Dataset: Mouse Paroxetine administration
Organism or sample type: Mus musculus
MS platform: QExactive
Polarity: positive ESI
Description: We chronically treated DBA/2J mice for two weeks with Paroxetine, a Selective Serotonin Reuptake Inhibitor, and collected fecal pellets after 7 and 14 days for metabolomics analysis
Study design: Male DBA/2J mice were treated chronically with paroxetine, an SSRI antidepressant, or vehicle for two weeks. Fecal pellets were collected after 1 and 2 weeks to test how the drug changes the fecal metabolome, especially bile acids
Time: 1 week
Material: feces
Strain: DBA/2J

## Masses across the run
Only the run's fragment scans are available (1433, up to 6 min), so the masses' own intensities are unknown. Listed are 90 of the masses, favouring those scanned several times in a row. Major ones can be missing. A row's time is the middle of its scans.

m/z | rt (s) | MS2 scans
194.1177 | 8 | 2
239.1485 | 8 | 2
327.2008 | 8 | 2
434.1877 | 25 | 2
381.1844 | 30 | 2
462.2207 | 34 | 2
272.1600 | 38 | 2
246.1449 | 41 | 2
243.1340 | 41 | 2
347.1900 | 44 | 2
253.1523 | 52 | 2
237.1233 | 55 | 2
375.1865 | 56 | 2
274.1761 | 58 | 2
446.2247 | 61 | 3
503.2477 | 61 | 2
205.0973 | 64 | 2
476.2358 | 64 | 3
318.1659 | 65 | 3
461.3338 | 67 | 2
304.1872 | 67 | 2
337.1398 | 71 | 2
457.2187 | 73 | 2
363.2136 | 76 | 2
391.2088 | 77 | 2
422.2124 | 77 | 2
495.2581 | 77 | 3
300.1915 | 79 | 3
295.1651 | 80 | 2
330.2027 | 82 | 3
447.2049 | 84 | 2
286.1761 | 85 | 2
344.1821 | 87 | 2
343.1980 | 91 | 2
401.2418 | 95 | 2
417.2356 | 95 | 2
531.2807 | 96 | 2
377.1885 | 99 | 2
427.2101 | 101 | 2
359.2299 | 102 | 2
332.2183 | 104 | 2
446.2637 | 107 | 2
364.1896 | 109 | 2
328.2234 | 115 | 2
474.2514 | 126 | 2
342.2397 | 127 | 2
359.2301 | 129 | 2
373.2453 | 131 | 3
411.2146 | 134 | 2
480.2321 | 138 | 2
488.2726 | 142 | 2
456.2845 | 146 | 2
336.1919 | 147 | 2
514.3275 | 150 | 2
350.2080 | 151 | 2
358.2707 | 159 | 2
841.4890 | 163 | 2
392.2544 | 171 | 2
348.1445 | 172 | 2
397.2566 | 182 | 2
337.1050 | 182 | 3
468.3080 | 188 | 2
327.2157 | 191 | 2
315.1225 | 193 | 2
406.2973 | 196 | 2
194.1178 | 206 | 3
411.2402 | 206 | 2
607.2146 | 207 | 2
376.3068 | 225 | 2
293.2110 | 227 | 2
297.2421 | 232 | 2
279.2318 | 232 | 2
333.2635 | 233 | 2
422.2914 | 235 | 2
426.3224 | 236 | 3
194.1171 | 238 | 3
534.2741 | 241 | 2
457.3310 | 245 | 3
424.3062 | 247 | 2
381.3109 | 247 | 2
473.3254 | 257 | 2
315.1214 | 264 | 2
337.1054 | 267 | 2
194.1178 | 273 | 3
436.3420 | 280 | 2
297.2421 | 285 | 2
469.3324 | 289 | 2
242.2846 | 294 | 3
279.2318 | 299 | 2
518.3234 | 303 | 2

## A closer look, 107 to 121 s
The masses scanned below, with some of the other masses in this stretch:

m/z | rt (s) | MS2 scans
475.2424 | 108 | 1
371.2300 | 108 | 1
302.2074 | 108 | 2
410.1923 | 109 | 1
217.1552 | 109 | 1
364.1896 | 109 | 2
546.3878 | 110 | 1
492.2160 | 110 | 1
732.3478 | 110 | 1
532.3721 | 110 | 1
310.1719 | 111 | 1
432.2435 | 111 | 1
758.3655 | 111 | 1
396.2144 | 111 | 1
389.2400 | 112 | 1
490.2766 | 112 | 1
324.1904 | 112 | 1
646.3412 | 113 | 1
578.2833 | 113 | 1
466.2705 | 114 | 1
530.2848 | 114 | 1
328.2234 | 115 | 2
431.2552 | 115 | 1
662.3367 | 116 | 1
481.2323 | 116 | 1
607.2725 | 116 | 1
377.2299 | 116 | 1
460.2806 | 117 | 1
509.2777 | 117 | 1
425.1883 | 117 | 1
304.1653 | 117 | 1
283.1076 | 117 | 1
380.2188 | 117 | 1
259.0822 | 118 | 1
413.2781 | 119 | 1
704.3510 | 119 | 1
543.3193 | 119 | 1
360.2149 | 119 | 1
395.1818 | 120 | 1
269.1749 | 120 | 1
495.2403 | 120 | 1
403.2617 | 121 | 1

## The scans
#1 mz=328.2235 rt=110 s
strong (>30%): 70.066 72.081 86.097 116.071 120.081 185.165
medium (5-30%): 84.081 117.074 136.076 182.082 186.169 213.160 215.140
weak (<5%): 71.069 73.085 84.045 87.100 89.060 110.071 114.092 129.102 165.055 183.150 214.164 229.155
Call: The ion is C16H30N3O4+. Likely class: Carboxylic acids and derivatives.
Peaks:
- m/z 70.066 C4H8N+
- m/z 72.081 C4H10N+
- m/z 84.081 C5H10N+
- m/z 86.097 C5H12N+
- m/z 116.071 C5H10NO2+
- m/z 136.076 C8H10NO+
- m/z 182.082 C9H12NO3+
- m/z 185.165 C10H21N2O+
- m/z 213.160 C11H21N2O2+
- m/z 215.140 C10H19N2O3+

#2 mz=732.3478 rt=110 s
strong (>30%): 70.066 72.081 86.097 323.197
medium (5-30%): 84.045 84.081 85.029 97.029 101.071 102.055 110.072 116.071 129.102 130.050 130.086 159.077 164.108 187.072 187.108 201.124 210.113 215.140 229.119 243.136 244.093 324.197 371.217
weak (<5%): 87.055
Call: Fragments with one fitting formula: 164.108 C10H14NO+, 159.077 C6H11N2O3+, 130.050 C5H8NO3+, 116.071 C5H10NO2+, 102.055 C4H8NO2+, 101.071 C4H9N2O+, 97.029 C5H5O2+, 86.097 C5H12N+, 85.029 C4H5O2+, 84.081 C5H10N+, 84.045 C4H6NO+, 72.081 C4H10N+, 70.066 C4H8N+. Often a marker: 86.097 (leucine or isoleucine immonium), 84.081 (lysine or pipecolate immonium), 84.045 (glutamate or glutamine fragment); isomers are possible.

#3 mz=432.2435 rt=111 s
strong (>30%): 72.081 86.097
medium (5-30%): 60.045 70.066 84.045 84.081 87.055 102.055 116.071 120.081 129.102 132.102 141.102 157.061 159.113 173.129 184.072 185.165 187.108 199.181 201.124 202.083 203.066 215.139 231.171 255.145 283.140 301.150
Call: C18H34N5O7+; most likely C18H33N5O7 as [M+H]+. No structure assigned.
Peaks:
- m/z 60.045 C2H6NO+
- m/z 70.066 C4H8N+
- m/z 72.081 C4H10N+
- m/z 84.045 C4H6NO+
- m/z 84.081 C5H10N+
- m/z 86.097 C5H12N+
- m/z 87.055 C3H7N2O+
- m/z 102.055 C4H8NO2+
- m/z 116.071 C5H10NO2+
- m/z 129.102 C6H13N2O+
- m/z 132.102 C6H14NO2+
- m/z 141.102 C7H13N2O+
- m/z 157.061 C6H9N2O3+
- m/z 159.113 C7H15N2O2+
- m/z 173.129 C8H17N2O2+
- m/z 184.072 C7H10N3O3+
- m/z 185.165 C10H21N2O+
- m/z 187.108 C8H15N2O3+
- m/z 199.181 C11H23N2O+
- m/z 201.124 C9H17N2O3+
- m/z 202.083 C7H12N3O4+
- m/z 203.066 C7H11N2O5+
- m/z 215.139 C10H19N2O3+
- m/z 231.171 C11H23N2O3+
- m/z 283.140 C12H19N4O4+
- m/z 301.150 C12H21N4O5+

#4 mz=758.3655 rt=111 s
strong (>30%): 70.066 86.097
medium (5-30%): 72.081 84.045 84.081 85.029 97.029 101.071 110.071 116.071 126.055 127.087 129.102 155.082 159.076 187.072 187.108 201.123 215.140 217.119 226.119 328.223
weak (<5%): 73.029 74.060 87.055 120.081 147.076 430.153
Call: Ranked ion formulas (unconfirmed): C43H56N3O5S2+ 0.34. Fragments with one fitting formula: 159.076 C6H11N2O3+, 127.087 C6H11N2O+, 126.055 C6H8NO2+, 116.071 C5H10NO2+, 101.071 C4H9N2O+, 97.029 C5H5O2+, 86.097 C5H12N+, 85.029 C4H5O2+, 84.081 C5H10N+, 84.045 C4H6NO+, 72.081 C4H10N+, 70.066 C4H8N+. Often a marker: 86.097 (leucine or isoleucine immonium), 84.081 (lysine or pipecolate immonium), 84.045 (glutamate or glutamine fragment); isomers are possible.

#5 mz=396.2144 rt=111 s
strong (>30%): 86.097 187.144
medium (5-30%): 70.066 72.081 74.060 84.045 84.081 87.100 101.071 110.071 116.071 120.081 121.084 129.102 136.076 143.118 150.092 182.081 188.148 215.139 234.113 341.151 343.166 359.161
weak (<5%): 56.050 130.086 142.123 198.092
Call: C19H30N3O6+; most likely C19H29N3O6 as [M+H]+. No structure assigned. Likely class: Polypeptides.
Candidates for C19H29N3O6 [M+H]+, with the chance of each:
- Thr-Leu-Tyr, CC(C)CC(NC(=O)C(N)C(C)O)C(=O)NC(Cc1ccc(O)cc1)C(=O)O: 27%
- Thr-Ile-Tyr, CCC(C)C(NC(=O)C(N)C(C)O)C(=O)NC(Cc1ccc(O)cc1)C(=O)O: 11%
- something else: 62%
Peaks:
- m/z 70.066 C4H8N+
- m/z 72.081 C4H10N+
- m/z 74.060 C3H8NO+
- m/z 84.045 C4H6NO+
- m/z 84.081 C5H10N+
- m/z 86.097 C5H12N+
- m/z 101.071 C4H9N2O+
- m/z 110.071 C5H8N3+
- m/z 116.071 C5H10NO2+
- m/z 129.102 C6H13N2O+
- m/z 136.076 C8H10NO+
- m/z 142.123 C8H16NO+
- m/z 143.118 C7H15N2O+
- m/z 150.092 C9H12NO+
- m/z 182.081 C9H12NO3+
- m/z 187.144 C9H19N2O2+
- m/z 198.092 C13H12NO+
- m/z 215.139 C10H19N2O3+
- m/z 234.113 C13H16NO3+
- m/z 343.166 C19H23N2O4+

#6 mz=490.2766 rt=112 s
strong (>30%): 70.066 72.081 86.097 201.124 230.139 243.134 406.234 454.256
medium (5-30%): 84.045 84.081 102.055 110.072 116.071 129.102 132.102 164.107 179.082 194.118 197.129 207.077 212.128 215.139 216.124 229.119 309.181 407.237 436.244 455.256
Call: Ranked ion formulas (unconfirmed): C22H40N3O9+ 0.51. Top candidate: [M+H]+ of C22H39N3O9. Assuming C22H40N3O9+: peaks explained: 454.256 C22H36N3O7+, 436.244 C22H34N3O6+, 406.234 C21H32N3O5+, 309.181 C16H25N2O4+, 243.134 C11H19N2O4+, 230.139 C11H20NO4+, 229.119 C10H17N2O4+, 216.124 C10H18NO4+, 215.139 C10H19N2O3+, 212.128 C11H18NO3+, 207.077 C10H11N2O3+, 201.124 C9H17N2O3+, 197.129 C10H17N2O2+, 194.118 C11H16NO2+, 179.082 C9H11N2O2+, 164.107 C10H14NO+, 132.102 C6H14NO2+, 129.102 C6H13N2O+, 116.071 C5H10NO2+, 110.072 C5H8N3+, 102.055 C4H8NO2+, 86.097 C5H12N+, 84.081 C5H10N+, 84.045 C4H6NO+, 72.081 C4H10N+, 70.066 C4H8N+. Mass differences fit 2 H2O to 454.256, 3 H2O to 436.244.

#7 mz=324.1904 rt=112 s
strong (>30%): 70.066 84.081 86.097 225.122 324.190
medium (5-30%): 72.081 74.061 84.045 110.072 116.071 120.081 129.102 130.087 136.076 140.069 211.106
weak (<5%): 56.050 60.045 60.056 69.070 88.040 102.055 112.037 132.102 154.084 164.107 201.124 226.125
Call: C14H27N3NaO4+; most likely C14H27N3O4 as [M+Na]+. No structure assigned.
Peaks:
- m/z 56.050 C3H6N+
- m/z 60.045 C2H6NO+
- m/z 69.070 C5H9+
- m/z 70.066 C4H8N+
- m/z 72.081 C4H10N+
- m/z 74.061 C3H8NO+
- m/z 84.045 C4H6NO+
- m/z 84.081 C5H10N+
- m/z 86.097 C5H12N+
- m/z 88.040 C3H6NO2+
- m/z 102.055 C4H8NO2+
- m/z 110.072 C5H8N3+
- m/z 112.037 C3H7NNaO2+
- m/z 116.071 C5H10NO2+
- m/z 129.102 C6H13N2O+
- m/z 130.087 C6H12NO2+
- m/z 132.102 C6H14NO2+
- m/z 136.076 C8H10NO+
- m/z 140.069 C5H11NNaO2+
- m/z 154.084 C6H13NNaO2+
- m/z 164.107 C10H14NO+
- m/z 211.106 C8H16N2NaO3+
- m/z 225.122 C9H18N2NaO3+
- m/z 324.190 C14H27N3NaO4+ precursor

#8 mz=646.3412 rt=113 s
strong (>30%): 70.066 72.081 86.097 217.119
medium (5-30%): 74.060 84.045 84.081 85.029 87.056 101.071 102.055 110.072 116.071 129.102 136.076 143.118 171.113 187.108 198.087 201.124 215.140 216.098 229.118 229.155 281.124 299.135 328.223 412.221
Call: Fragments with one fitting formula: 136.076 C8H10NO+, 129.102 C6H13N2O+, 116.071 C5H10NO2+, 102.055 C4H8NO2+, 101.071 C4H9N2O+, 87.056 C3H7N2O+, 86.097 C5H12N+, 85.029 C4H5O2+, 84.081 C5H10N+, 84.045 C4H6NO+, 74.060 C3H8NO+, 72.081 C4H10N+, 70.066 C4H8N+. Often a marker: 86.097 (leucine or isoleucine immonium), 84.081 (lysine or pipecolate immonium), 84.045 (glutamate or glutamine fragment); isomers are possible.

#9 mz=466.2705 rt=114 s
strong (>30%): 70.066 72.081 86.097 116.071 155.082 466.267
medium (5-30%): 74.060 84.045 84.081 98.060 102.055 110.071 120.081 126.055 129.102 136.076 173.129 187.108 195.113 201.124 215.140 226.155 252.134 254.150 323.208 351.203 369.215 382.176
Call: Ranked ion formulas (unconfirmed): C27H36N3O4+ 0.59. Top candidate: [M+H]+ of C27H35N3O4. Assuming C27H36N3O4+: fragments: 382.176 C21H24N3O4+, 254.150 C12H20N3O3+, 252.134 C12H18N3O3+, 226.155 C11H20N3O2+, 215.140 C10H19N2O3+, 201.124 C9H17N2O3+, 195.113 C10H15N2O2+, 187.108 C8H15N2O3+, 173.129 C8H17N2O2+, 155.082 C7H11N2O2+, 136.076 C8H10NO+, 129.102 C6H13N2O+, 126.055 C6H8NO2+, 116.071 C5H10NO2+, 110.071 C5H8N3+, 102.055 C4H8NO2+, 98.060 C5H8NO+, 86.097 C5H12N+, 84.081 C5H10N+, 84.045 C4H6NO+, 74.060 C3H8NO+, 72.081 C4H10N+, 70.066 C4H8N+.

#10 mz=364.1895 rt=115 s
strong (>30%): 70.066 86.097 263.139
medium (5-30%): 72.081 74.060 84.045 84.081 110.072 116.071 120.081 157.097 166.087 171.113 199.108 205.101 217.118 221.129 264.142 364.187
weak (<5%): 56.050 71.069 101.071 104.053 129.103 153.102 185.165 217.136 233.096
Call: [M+H]+ of C18H25N3O5; probably Thr-Pro-Phe, CC(O)C(N)C(=O)N1CCCC1C(=O)NC(Cc1ccccc1)C(=O)O or a near isomer. Likely class: Polypeptides.
Peaks:
- m/z 70.066 C4H8N+
- m/z 72.081 C4H10N+
- m/z 74.060 C3H8NO+
- m/z 84.045 C4H6NO+
- m/z 84.081 C5H10N+
- m/z 86.097 C5H12N+
- m/z 101.071 C4H9N2O+
- m/z 110.072 C5H8N3+
- m/z 116.071 C5H10NO2+
- m/z 157.097 C7H13N2O2+
- m/z 166.087 C9H12NO2+
- m/z 171.113 C8H15N2O2+
- m/z 199.108 C9H15N2O3+
- m/z 205.101 C16H13+
- m/z 217.118 C9H17N2O4+
- m/z 221.129 C12H17N2O2+
- m/z 233.096 C17H13O+
- m/z 263.139 C14H19N2O3+
- m/z 364.187 C18H26N3O5+ precursor

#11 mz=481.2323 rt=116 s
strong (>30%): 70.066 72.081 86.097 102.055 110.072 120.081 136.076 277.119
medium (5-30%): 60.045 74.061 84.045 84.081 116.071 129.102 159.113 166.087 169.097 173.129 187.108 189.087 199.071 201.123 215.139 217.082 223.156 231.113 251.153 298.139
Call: C22H33N4O8+; most likely C22H32N4O8 as [M+H]+. No structure assigned. A better scan would help confirm this.
Peaks:
- m/z 60.045 C2H6NO+
- m/z 70.066 C4H8N+
- m/z 72.081 C4H10N+
- m/z 74.061 C3H8NO+
- m/z 84.045 C4H6NO+
- m/z 84.081 C5H10N+
- m/z 86.097 C5H12N+
- m/z 102.055 C4H8NO2+
- m/z 110.072 C5H8N3+
- m/z 116.071 C5H10NO2+
- m/z 129.102 C6H13N2O+
- m/z 136.076 C8H10NO+
- m/z 159.113 C7H15N2O2+
- m/z 166.087 C9H12NO2+
- m/z 169.097 C8H13N2O2+
- m/z 173.129 C8H17N2O2+
- m/z 187.108 C8H15N2O3+
- m/z 189.087 C7H13N2O4+
- m/z 199.071 C8H11N2O4+
- m/z 201.123 C9H17N2O3+
- m/z 215.139 C10H19N2O3+
- m/z 217.082 C8H13N2O5+
- m/z 223.156 C11H19N4O+
- m/z 231.113 C13H15N2O2+
- m/z 251.153 C14H21NO3+•
- m/z 277.119 C14H17N2O4+
- m/z 298.139 C13H20N3O5+

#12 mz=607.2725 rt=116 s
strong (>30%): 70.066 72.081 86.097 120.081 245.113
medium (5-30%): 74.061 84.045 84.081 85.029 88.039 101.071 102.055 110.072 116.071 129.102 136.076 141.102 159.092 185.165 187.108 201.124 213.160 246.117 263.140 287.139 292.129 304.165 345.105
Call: Ranked ion formulas (unconfirmed): C26H43N2O14+ 0.18. Fragments with one fitting formula: 159.092 C10H11N2+, 129.102 C6H13N2O+, 116.071 C5H10NO2+, 102.055 C4H8NO2+, 101.071 C4H9N2O+, 88.039 C3H6NO2+, 86.097 C5H12N+, 85.029 C4H5O2+, 84.081 C5H10N+, 84.045 C4H6NO+, 74.061 C3H8NO+, 72.081 C4H10N+, 70.066 C4H8N+. Often a marker: 159.092 (tryptophan immonium), 86.097 (leucine or isoleucine immonium), 84.081 (lysine or pipecolate immonium); isomers are possible.

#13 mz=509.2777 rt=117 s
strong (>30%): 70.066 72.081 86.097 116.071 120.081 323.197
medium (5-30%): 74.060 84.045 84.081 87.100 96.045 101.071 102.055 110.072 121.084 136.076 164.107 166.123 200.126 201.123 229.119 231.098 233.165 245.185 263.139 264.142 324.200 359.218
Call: Fragments with one fitting formula: 166.123 C10H16NO+, 136.076 C8H10NO+, 116.071 C5H10NO2+, 102.055 C4H8NO2+, 101.071 C4H9N2O+, 96.045 C5H6NO+, 86.097 C5H12N+, 84.081 C5H10N+, 84.045 C4H6NO+, 74.060 C3H8NO+, 72.081 C4H10N+, 70.066 C4H8N+. Often a marker: 136.076 (tyrosine immonium), 86.097 (leucine or isoleucine immonium), 84.081 (lysine or pipecolate immonium); isomers are possible.

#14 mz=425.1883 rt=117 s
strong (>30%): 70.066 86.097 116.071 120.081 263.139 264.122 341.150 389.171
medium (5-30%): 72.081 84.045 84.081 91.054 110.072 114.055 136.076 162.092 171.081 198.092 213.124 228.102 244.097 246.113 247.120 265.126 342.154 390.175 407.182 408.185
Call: Fragments with one fitting formula: 136.076 C8H10NO+, 116.071 C5H10NO2+, 114.055 C5H8NO2+, 91.054 C7H7+, 86.097 C5H12N+, 84.081 C5H10N+, 84.045 C4H6NO+, 72.081 C4H10N+, 70.066 C4H8N+. Often a marker: 86.097 (leucine or isoleucine immonium), 70.066 (proline immonium); isomers are possible.

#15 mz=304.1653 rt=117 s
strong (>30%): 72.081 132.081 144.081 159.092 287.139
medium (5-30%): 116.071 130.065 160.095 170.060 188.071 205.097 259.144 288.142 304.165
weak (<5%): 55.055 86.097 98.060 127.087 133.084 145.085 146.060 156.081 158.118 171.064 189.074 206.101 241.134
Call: [M+H]+ of C16H21N3O3; probably Val-trp, CC(C)C(N)C(=O)NC(Cc1c[nH]c2ccccc12)C(=O)O or a near isomer. Likely class: Carboxylic acids and derivatives.
Peaks:
- m/z 72.081 C4H10N+
- m/z 116.071 C5H10NO2+
- m/z 130.065 C9H8N+
- m/z 132.081 C9H10N+
- m/z 144.081 C10H10N+
- m/z 159.092 C10H11N2+
- m/z 170.060 C11H8NO+
- m/z 188.071 C11H10NO2+
- m/z 205.097 C11H13N2O2+
- m/z 259.144 C15H19N2O2+
- m/z 287.139 C16H19N2O3+
- m/z 304.165 C16H22N3O3+ precursor

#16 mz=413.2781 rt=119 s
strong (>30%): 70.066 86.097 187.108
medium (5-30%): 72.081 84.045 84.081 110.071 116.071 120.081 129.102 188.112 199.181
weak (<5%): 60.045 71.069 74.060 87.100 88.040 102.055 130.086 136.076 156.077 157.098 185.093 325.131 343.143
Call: [M+H]+ of C20H36N4O5; a weak lead is CCC(C)C(NC(=O)C(N)CC(C)C)C(=O)N1CCCC1C(=O)NC(C)C(=O)O or something close to it. Likely class: Polypeptides.
Candidates for C20H36N4O5 [M+H]+, with the chance of each:
- CCC(C)C(NC(=O)C(N)CC(C)C)C(=O)N1CCCC1C(=O)NC(C)C(=O)O: 18%
- CCC(C)C(N)C(=O)NC(C(=O)N1CCCC1C(=O)NC(C)C(=O)O)C(C)CC (in silico): 6%
- something else: 76%
Peaks:
- m/z 70.066 C4H8N+
- m/z 72.081 C4H10N+
- m/z 84.045 C4H6NO+
- m/z 84.081 C5H10N+
- m/z 86.097 C5H12N+
- m/z 110.071 C5H8N3+
- m/z 116.071 C5H10NO2+
- m/z 129.102 C6H13N2O+
- m/z 136.076 C8H10NO+
- m/z 187.108 C8H15N2O3+
- m/z 199.181 C11H23N2O+

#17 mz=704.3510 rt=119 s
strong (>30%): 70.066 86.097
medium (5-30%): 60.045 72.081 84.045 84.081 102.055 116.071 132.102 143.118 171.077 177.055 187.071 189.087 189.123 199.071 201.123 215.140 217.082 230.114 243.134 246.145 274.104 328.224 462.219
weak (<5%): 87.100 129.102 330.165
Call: C29H50N7O13+; most likely C29H49N7O13 as [M+H]+. No structure assigned.
Peaks:
- m/z 60.045 C2H6NO+
- m/z 70.066 C4H8N+
- m/z 72.081 C4H10N+
- m/z 84.045 C4H6NO+
- m/z 84.081 C5H10N+
- m/z 86.097 C5H12N+
- m/z 102.055 C4H8NO2+
- m/z 116.071 C5H10NO2+
- m/z 129.102 C6H13N2O+
- m/z 132.102 C6H14NO2+
- m/z 143.118 C7H15N2O+
- m/z 171.077 C7H11N2O3+
- m/z 177.055 C10H9O3+
- m/z 187.071 C7H11N2O4+
- m/z 189.087 C7H13N2O4+
- m/z 189.123 C8H17N2O3+
- m/z 199.071 C8H11N2O4+
- m/z 201.123 C9H17N2O3+
- m/z 215.140 C10H19N2O3+
- m/z 230.114 C9H16N3O4+
- m/z 243.134 C11H19N2O4+
- m/z 246.145 C10H20N3O4+

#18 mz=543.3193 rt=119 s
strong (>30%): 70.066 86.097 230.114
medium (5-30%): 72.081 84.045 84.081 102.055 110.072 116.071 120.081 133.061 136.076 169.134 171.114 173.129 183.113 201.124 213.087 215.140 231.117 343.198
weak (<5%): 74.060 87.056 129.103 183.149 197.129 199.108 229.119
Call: Ranked ion formulas (unconfirmed): C27H48N2O7P+ 0.17. Fragments with one fitting formula: 173.129 C8H17N2O2+, 169.134 C9H17N2O+, 136.076 C8H10NO+, 116.071 C5H10NO2+, 102.055 C4H8NO2+, 86.097 C5H12N+, 84.081 C5H10N+, 84.045 C4H6NO+, 72.081 C4H10N+, 70.066 C4H8N+. Often a marker: 86.097 (leucine or isoleucine immonium), 70.066 (proline immonium); isomers are possible.

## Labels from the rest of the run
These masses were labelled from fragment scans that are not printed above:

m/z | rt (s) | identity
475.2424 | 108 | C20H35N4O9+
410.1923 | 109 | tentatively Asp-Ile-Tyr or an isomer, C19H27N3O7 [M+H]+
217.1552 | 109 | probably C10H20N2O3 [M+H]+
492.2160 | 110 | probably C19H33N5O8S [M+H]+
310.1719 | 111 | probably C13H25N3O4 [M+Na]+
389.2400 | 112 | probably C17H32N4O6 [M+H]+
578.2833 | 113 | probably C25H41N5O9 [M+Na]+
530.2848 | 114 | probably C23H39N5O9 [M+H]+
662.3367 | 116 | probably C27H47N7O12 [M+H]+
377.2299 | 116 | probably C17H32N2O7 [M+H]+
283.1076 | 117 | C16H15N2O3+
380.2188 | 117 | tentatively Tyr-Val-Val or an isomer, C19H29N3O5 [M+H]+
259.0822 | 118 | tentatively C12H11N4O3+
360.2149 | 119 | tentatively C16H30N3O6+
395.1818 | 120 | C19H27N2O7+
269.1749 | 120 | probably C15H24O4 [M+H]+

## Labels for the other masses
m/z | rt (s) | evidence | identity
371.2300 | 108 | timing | probably [M+H-H2O]+ of the molecule that gives 389.2400 (C17H32N4O6)
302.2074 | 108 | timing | probably [M+H]+ of the molecule that gives 324.1904 (C14H27N3O4)
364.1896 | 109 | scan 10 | likely Thr-Pro-Phe or an isomer, C18H25N3O5 [M+H]+
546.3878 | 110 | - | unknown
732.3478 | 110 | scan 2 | unknown
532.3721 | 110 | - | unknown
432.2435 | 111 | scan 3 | probably C18H33N5O7 [M+H]+
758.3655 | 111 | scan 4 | unknown
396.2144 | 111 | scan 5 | probably C19H29N3O6 [M+H]+
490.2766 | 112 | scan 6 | unknown
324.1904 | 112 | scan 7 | probably C14H27N3O4 [M+Na]+
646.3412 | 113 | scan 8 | unknown
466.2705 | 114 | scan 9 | unknown
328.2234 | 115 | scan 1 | C16H30N3O4+
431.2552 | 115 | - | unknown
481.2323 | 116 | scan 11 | probably C22H32N4O8 [M+H]+
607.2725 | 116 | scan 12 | unknown
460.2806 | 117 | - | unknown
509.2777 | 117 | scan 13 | unknown
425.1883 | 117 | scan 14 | unknown
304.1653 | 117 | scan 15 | likely Val-trp or an isomer, C16H21N3O3 [M+H]+
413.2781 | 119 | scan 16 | tentatively CCC(C)C(NC(=O)C(N)CC(C)C)C(=O)N1CCCC1C(=O)NC(C)C(=O)O or an isomer, C20H36N4O5 [M+H]+
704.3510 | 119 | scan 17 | probably C29H49N7O13 [M+H]+
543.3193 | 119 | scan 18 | unknown
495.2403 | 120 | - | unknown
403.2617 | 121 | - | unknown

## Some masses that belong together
- At 112 s, 2 masses probably come from one molecule, C17H32N4O6: 389.2400 [M+H]+ and 371.2300 [M+H-H2O]+.
- At 112 s, 2 masses probably come from one molecule, C14H27N3O4: 324.1904 [M+Na]+ and 302.2074 [M+H]+.